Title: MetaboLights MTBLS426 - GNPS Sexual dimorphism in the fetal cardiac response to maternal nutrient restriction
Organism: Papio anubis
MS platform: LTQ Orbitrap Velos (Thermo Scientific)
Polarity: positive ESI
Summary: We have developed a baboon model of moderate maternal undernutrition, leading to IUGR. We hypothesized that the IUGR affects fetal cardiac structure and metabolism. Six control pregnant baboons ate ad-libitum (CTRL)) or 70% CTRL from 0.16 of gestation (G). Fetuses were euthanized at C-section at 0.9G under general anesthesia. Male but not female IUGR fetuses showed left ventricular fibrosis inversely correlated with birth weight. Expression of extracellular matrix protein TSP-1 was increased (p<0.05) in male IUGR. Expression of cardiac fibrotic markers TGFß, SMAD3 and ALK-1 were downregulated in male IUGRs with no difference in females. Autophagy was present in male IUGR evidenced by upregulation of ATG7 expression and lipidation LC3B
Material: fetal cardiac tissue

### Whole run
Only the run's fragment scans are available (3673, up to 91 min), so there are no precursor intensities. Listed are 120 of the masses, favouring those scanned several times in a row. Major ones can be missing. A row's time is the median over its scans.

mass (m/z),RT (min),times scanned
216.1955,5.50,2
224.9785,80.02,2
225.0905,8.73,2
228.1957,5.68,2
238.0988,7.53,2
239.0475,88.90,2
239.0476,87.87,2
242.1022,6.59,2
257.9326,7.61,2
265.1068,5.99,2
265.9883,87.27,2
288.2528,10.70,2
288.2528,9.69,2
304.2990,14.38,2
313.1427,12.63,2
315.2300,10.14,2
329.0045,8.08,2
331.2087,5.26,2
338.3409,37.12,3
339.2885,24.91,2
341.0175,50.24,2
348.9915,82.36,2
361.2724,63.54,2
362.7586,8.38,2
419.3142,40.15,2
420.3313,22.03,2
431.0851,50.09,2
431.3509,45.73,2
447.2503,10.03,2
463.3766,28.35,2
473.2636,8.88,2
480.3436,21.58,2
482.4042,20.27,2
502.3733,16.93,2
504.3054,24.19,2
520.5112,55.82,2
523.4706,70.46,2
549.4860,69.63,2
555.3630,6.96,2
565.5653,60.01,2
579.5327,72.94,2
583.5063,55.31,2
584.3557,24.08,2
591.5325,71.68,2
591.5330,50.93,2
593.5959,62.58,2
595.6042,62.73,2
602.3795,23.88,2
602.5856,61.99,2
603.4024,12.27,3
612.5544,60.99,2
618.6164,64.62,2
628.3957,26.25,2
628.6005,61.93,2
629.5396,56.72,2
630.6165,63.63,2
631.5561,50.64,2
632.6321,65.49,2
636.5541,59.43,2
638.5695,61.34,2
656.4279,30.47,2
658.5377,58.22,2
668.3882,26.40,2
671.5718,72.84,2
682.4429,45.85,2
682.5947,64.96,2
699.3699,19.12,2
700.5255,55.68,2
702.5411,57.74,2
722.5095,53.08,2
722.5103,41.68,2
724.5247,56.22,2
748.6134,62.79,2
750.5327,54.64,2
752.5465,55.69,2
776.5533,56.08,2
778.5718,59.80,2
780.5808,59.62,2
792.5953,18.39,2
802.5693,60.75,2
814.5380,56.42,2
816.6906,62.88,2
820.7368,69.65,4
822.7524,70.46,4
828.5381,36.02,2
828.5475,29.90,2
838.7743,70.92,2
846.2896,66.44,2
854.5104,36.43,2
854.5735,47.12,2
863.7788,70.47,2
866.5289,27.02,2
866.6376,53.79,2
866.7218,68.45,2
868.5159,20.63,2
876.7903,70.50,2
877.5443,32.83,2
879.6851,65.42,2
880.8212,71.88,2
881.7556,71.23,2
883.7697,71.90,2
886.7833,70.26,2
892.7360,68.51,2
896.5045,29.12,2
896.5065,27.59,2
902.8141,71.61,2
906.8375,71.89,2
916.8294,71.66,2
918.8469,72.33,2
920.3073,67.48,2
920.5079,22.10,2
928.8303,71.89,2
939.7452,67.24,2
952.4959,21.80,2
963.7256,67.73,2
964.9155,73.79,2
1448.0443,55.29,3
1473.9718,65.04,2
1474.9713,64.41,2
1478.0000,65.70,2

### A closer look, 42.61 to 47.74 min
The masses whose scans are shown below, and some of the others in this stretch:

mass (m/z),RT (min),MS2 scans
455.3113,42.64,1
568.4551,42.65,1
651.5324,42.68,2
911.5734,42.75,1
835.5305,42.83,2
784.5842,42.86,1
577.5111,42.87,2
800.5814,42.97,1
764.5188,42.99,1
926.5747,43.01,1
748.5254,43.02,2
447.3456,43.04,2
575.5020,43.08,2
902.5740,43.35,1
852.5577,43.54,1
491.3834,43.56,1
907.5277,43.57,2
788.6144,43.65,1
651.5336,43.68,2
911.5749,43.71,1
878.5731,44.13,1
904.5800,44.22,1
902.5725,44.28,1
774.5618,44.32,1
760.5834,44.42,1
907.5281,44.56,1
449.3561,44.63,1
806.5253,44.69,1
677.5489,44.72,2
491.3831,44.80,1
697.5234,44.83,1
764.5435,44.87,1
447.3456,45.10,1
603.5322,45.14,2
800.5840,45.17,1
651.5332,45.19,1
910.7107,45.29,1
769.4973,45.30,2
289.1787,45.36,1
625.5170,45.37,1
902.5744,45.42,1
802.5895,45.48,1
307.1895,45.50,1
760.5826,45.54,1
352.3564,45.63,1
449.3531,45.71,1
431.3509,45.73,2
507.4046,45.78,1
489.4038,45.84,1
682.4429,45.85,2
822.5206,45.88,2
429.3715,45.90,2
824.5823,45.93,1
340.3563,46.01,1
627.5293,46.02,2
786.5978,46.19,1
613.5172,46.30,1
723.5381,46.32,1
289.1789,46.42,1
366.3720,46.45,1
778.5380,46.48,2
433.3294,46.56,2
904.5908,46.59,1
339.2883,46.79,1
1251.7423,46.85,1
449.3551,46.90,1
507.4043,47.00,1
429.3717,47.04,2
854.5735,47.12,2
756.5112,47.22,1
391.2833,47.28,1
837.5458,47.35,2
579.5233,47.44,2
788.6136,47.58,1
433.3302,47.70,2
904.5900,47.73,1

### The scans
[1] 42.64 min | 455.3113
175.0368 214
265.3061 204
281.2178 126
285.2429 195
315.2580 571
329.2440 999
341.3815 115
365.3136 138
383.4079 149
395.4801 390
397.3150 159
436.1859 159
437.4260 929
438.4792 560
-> Best ion formula, uncertain: C27H44NaO4+.

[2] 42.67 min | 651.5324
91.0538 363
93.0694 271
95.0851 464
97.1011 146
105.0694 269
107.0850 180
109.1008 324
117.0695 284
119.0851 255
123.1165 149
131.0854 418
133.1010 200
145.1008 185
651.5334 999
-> Ion C43H71O4+, likely [M+H-H2O]+ of C43H72O5; structure open. (p = 0.94).
Assigned peaks:
- 651.5334 C43H71O4+ precursor
- 145.1008 C11H13+
- 133.1010 C10H13+
- 131.0854 C10H11+
- 123.1165 C9H15+
- 119.0851 C9H11+
- 117.0695 C9H9+
- 109.1008 C8H13+
- 107.0850 C8H11+
- 105.0694 C8H9+
- 97.1011 C7H13+
- 95.0851 C7H11+
- 93.0694 C7H9+
- 91.0538 C7H7+

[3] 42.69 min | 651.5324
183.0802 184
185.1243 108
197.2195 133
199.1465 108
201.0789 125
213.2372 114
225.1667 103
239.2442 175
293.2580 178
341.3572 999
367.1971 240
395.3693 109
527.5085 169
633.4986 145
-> The ion is C43H71O4+. A better scan would help confirm this. Some main peaks are unassigned, so the spectrum may be mixed.

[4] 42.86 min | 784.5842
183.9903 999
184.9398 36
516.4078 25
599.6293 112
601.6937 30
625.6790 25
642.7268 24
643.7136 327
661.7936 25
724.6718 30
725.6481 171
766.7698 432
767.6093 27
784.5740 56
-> Best ion formula, uncertain: C44H83NO8P+. A better scan would help confirm this.

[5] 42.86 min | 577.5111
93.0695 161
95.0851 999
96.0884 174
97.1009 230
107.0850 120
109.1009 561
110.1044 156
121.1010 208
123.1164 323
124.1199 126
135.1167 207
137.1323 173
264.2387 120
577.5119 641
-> Small ions: 137.1323 C10H17+, 135.1167 C10H15+, 123.1164 C9H15+, 121.1010 C9H13+, 109.1009 C8H13+, 107.0850 C8H11+, 97.1009 C7H13+, 95.0851 C7H11+, 93.0695 C7H9+.

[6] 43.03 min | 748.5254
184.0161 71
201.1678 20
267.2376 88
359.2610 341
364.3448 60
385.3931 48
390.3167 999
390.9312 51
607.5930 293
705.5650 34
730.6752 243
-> Best ion formula, uncertain: C43H75NO7P+. (p = 0.71).
Assigned peaks:
- 390.3167 C28H40N+
- 359.2610 C26H33N+•
- 184.0161 C7H7NO3P+

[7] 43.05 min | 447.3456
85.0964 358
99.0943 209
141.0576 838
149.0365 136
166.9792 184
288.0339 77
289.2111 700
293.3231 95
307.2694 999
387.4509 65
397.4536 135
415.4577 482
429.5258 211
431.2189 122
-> Best ion formula, uncertain: C28H47O4+. Some main peaks are unassigned, so the spectrum may be mixed.

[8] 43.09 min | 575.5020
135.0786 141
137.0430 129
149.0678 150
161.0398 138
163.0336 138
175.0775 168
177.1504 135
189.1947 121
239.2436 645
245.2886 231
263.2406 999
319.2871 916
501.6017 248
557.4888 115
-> Best ion formula, uncertain: C37H67O4+. Some main peaks are unassigned, so the spectrum may be mixed.

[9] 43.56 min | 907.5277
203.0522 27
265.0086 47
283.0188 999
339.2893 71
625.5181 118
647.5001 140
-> Ion C47H81NaO13P+, likely [M+Na]+ of C47H81O13P; structure open. (p = 0.98).
Assigned peaks:
- 339.2893 C21H39O3+
- 283.0188 C6H13NaO9P+
- 265.0086 C6H11NaO8P+

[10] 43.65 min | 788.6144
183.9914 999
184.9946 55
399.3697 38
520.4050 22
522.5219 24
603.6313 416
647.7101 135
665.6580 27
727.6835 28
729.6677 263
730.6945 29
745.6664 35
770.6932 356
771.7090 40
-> Best ion formula, uncertain: C44H87NO8P+. (p = 0.58).
Assigned peaks:
- 183.9914 C7H5O4P+•

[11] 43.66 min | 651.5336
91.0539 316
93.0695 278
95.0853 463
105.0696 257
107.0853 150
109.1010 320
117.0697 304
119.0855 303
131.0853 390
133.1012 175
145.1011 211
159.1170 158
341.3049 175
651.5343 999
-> Ion C43H71O4+, likely [M+H-H2O]+ of C43H72O5; structure open. (p = 0.95).
Assigned peaks:
- 651.5343 C43H71O4+ precursor
- 341.3049 C21H41O3+
- 159.1170 C12H15+
- 145.1011 C11H13+
- 133.1012 C10H13+
- 131.0853 C10H11+
- 119.0855 C9H11+
- 117.0697 C9H9+
- 109.1010 C8H13+
- 107.0853 C8H11+
- 105.0696 C8H9+
- 95.0853 C7H11+
- 93.0695 C7H9+
- 91.0539 C7H7+

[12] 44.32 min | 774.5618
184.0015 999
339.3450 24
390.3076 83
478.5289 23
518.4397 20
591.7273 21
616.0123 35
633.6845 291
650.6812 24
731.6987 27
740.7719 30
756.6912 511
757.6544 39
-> Best ion formula, uncertain: C42H81NO9P+.

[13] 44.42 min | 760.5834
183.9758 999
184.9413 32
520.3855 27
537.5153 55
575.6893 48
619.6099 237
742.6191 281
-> Best ion formula, uncertain: C42H83NO8P+. (p = 0.78)

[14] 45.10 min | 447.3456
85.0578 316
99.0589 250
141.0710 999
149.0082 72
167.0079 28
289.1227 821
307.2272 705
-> Ion C28H47O4+, likely [M+H]+ of C28H46O4; structure open.

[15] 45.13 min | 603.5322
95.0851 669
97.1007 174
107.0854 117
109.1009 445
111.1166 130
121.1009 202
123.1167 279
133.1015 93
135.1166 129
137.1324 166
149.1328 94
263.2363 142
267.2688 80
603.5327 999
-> Ion C39H71O4+, likely [M+H-H2O]+ of C39H72O5; structure open. (p = 0.91).
Assigned peaks:
- 603.5327 C39H71O4+ precursor
- 267.2688 C18H35O+
- 263.2363 C18H31O+
- 149.1328 C11H17+
- 137.1324 C10H17+
- 135.1166 C10H15+
- 133.1015 C10H13+
- 123.1167 C9H15+
- 121.1009 C9H13+
- 111.1166 C8H15+
- 109.1009 C8H13+
- 107.0854 C8H11+
- 97.1007 C7H13+
- 95.0851 C7H11+

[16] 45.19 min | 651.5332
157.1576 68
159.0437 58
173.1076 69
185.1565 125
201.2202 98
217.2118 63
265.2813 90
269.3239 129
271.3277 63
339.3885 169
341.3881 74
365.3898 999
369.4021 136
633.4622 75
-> Best ion formula, uncertain: C43H71O4+. A better scan would help confirm this. Some main peaks are unassigned, so the spectrum may be mixed.

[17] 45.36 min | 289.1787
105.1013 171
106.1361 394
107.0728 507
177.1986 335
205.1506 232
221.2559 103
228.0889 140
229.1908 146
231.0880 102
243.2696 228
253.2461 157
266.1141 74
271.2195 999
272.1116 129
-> Best ion formula, uncertain: C18H25O3+. This ion alone may not settle the call. Some main peaks are unassigned, so the spectrum may be mixed.

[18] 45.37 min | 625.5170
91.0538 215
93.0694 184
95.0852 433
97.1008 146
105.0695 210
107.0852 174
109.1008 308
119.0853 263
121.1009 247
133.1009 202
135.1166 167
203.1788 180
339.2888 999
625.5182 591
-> Ion C41H69O4+, likely [M+H-H2O]+ of C41H70O5; structure open. (p = 0.98).
Assigned peaks:
- 625.5182 C41H69O4+ precursor
- 339.2888 C21H39O3+
- 203.1788 C15H23+
- 135.1166 C10H15+
- 133.1009 C10H13+
- 121.1009 C9H13+
- 119.0853 C9H11+
- 109.1008 C8H13+
- 107.0852 C8H11+
- 105.0695 C8H9+
- 97.1008 C7H13+
- 95.0852 C7H11+
- 93.0694 C7H9+
- 91.0538 C7H7+

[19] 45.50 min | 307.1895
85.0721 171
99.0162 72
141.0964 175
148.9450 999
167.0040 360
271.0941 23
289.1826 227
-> Best ion formula, uncertain: C18H27O4+. A better scan would help confirm this. Some main peaks are unassigned, so the spectrum may be mixed.

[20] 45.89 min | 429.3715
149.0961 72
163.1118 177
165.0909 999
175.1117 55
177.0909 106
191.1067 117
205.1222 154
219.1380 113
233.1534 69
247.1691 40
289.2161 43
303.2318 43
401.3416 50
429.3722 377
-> The ion is C29H49O2+. (p = 0.99).
Assigned peaks:
- 429.3722 C29H49O2+ precursor
- 401.3416 C27H45O2+
- 303.2318 C20H31O2+
- 289.2161 C19H29O2+
- 233.1534 C15H21O2+
- 219.1380 C14H19O2+
- 205.1222 C13H17O2+
- 191.1067 C12H15O2+
- 177.0909 C11H13O2+
- 175.1117 C12H15O+
- 165.0909 C10H13O2+
- 163.1118 C11H15O+
- 149.0961 C10H13O+

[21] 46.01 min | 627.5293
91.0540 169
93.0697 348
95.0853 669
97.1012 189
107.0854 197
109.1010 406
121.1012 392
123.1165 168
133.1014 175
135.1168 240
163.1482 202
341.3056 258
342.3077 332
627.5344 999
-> Ion C41H71O4+, likely [M+H-H2O]+ of C41H72O5; structure open. (p = 0.94). Class: Glycerolipids.
Assigned peaks:
- 627.5344 C41H71O4+ precursor
- 341.3056 C21H41O3+
- 163.1482 C12H19+
- 135.1168 C10H15+
- 133.1014 C10H13+
- 123.1165 C9H15+
- 121.1012 C9H13+
- 109.1010 C8H13+
- 107.0854 C8H11+
- 97.1012 C7H13+
- 95.0853 C7H11+
- 93.0697 C7H9+
- 91.0540 C7H7+

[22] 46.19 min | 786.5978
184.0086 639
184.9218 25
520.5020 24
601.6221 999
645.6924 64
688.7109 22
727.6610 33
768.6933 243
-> Best ion formula, uncertain: C44H85NO8P+.

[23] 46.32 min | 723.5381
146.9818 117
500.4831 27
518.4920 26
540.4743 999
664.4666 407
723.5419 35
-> [M+Na]+ of SM 34:2;O2, C39H77N2O6P. (p = 0.98).
Assigned peaks:
- 723.5419 C39H77N2NaO6P+ precursor
- 664.4666 C36H68NNaO6P+
- 146.9818 C2H5NaO4P+

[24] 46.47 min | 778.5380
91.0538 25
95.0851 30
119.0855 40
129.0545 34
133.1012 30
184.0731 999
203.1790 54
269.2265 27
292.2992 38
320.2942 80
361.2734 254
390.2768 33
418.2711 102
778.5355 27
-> Lipid: PC 36:6 (C44H76NO8P, [M+H]+).
Assigned peaks:
- 778.5355 C44H77NO8P+ precursor
- 418.2711 C21H41NO5P+
- 361.2734 C23H37O3+
- 320.2942 C21H38NO+
- 203.1790 C15H23+
- 184.0731 C5H15NO4P+

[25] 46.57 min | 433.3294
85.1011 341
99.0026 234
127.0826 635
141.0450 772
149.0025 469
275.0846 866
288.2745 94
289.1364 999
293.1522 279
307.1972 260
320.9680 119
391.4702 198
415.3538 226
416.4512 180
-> Best ion formula, uncertain: C27H45O4+. A better scan would help confirm this. Some main peaks are unassigned, so the spectrum may be mixed.

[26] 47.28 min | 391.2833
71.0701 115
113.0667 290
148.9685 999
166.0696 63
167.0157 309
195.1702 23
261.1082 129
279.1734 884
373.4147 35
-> Best ion formula, uncertain: C24H39O4+. A better scan would help confirm this. Some main peaks are unassigned, so the spectrum may be mixed.

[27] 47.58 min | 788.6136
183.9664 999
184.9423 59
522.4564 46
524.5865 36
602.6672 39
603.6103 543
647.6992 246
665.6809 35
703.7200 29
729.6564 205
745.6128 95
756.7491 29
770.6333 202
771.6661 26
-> Best ion formula, uncertain: C44H87NO8P+. Some main peaks are unassigned, so the spectrum may be mixed.

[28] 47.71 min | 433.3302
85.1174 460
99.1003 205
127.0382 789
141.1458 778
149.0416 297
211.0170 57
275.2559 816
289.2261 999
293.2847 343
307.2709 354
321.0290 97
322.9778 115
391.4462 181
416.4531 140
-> Best ion formula, uncertain: C27H45O4+. Some main peaks are unassigned, so the spectrum may be mixed.

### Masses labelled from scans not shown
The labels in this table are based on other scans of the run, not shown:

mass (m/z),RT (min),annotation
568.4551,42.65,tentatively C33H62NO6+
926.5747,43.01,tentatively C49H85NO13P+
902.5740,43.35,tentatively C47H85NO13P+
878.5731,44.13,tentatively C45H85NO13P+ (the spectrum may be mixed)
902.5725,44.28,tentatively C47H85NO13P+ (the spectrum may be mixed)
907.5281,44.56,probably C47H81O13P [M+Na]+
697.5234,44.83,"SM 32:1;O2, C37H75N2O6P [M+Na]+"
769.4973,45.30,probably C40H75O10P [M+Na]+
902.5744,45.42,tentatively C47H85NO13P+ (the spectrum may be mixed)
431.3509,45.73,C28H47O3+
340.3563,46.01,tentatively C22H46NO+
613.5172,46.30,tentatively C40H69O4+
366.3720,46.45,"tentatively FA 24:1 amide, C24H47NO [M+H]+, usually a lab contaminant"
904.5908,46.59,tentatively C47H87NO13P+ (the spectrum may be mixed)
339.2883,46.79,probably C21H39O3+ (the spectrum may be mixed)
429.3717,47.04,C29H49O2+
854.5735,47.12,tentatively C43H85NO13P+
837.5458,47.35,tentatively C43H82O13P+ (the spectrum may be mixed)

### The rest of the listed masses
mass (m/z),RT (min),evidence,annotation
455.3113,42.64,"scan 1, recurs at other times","tentatively C27H44NaO4+ (perhaps background, or a peak's tail)"
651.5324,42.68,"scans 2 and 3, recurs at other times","probably C43H72O5 [M+H-H2O]+ (perhaps background, or a peak's tail)"
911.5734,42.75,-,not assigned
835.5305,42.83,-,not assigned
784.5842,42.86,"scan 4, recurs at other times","tentatively C44H83NO8P+ (perhaps background, or a peak's tail)"
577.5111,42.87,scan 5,not assigned
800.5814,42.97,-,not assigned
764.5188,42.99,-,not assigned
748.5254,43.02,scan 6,tentatively C43H75NO7P+
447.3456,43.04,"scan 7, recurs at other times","tentatively C28H47O4+ (the spectrum may be mixed) (perhaps background, or a peak's tail)"
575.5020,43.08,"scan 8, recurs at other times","tentatively C37H67O4+ (the spectrum may be mixed) (perhaps background, or a peak's tail)"
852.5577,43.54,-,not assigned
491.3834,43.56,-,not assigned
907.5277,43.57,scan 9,probably C47H81O13P [M+Na]+
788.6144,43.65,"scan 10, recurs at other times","tentatively C44H87NO8P+ (perhaps background, or a peak's tail)"
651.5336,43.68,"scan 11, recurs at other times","probably C43H72O5 [M+H-H2O]+ (perhaps background, or a peak's tail)"
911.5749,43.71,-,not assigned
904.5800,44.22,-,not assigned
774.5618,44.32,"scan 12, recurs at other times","tentatively C42H81NO9P+ (perhaps background, or a peak's tail)"
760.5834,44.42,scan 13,tentatively C42H83NO8P+
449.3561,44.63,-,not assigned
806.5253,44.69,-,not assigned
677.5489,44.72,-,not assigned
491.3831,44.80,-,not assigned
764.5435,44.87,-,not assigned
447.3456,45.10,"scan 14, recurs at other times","probably C28H46O4 [M+H]+ (perhaps background, or a peak's tail)"
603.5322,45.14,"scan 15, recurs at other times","probably C39H72O5 [M+H-H2O]+ (perhaps background, or a peak's tail)"
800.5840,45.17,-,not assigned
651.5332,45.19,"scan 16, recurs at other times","tentatively C43H71O4+ (the spectrum may be mixed) (perhaps background, or a peak's tail)"
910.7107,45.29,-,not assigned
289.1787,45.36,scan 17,tentatively C18H25O3+ (the spectrum may be mixed)
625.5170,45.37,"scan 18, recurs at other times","probably C41H70O5 [M+H-H2O]+ (perhaps background, or a peak's tail)"
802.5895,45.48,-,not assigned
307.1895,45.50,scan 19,tentatively C18H27O4+ (the spectrum may be mixed)
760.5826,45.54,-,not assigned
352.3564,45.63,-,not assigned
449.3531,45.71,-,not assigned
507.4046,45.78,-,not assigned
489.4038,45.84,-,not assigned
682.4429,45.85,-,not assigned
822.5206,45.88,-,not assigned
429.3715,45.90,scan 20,C29H49O2+
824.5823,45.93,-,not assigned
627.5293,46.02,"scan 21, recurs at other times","probably C41H72O5 [M+H-H2O]+ (perhaps background, or a peak's tail)"
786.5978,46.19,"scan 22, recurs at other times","tentatively C44H85NO8P+ (perhaps background, or a peak's tail)"
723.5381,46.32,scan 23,"SM 34:2;O2, C39H77N2O6P [M+Na]+"
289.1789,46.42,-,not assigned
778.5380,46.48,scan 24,"PC 36:6, C44H76NO8P [M+H]+"
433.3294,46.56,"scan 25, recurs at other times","tentatively C27H45O4+ (the spectrum may be mixed) (perhaps background, or a peak's tail)"
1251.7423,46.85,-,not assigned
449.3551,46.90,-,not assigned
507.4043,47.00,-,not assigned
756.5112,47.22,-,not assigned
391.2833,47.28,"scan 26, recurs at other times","tentatively C24H39O4+ (the spectrum may be mixed) (perhaps background, or a peak's tail)"
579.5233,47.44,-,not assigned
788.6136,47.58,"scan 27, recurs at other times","tentatively C44H87NO8P+ (the spectrum may be mixed) (perhaps background, or a peak's tail)"
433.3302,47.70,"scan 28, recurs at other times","tentatively C27H45O4+ (the spectrum may be mixed) (perhaps background, or a peak's tail)"
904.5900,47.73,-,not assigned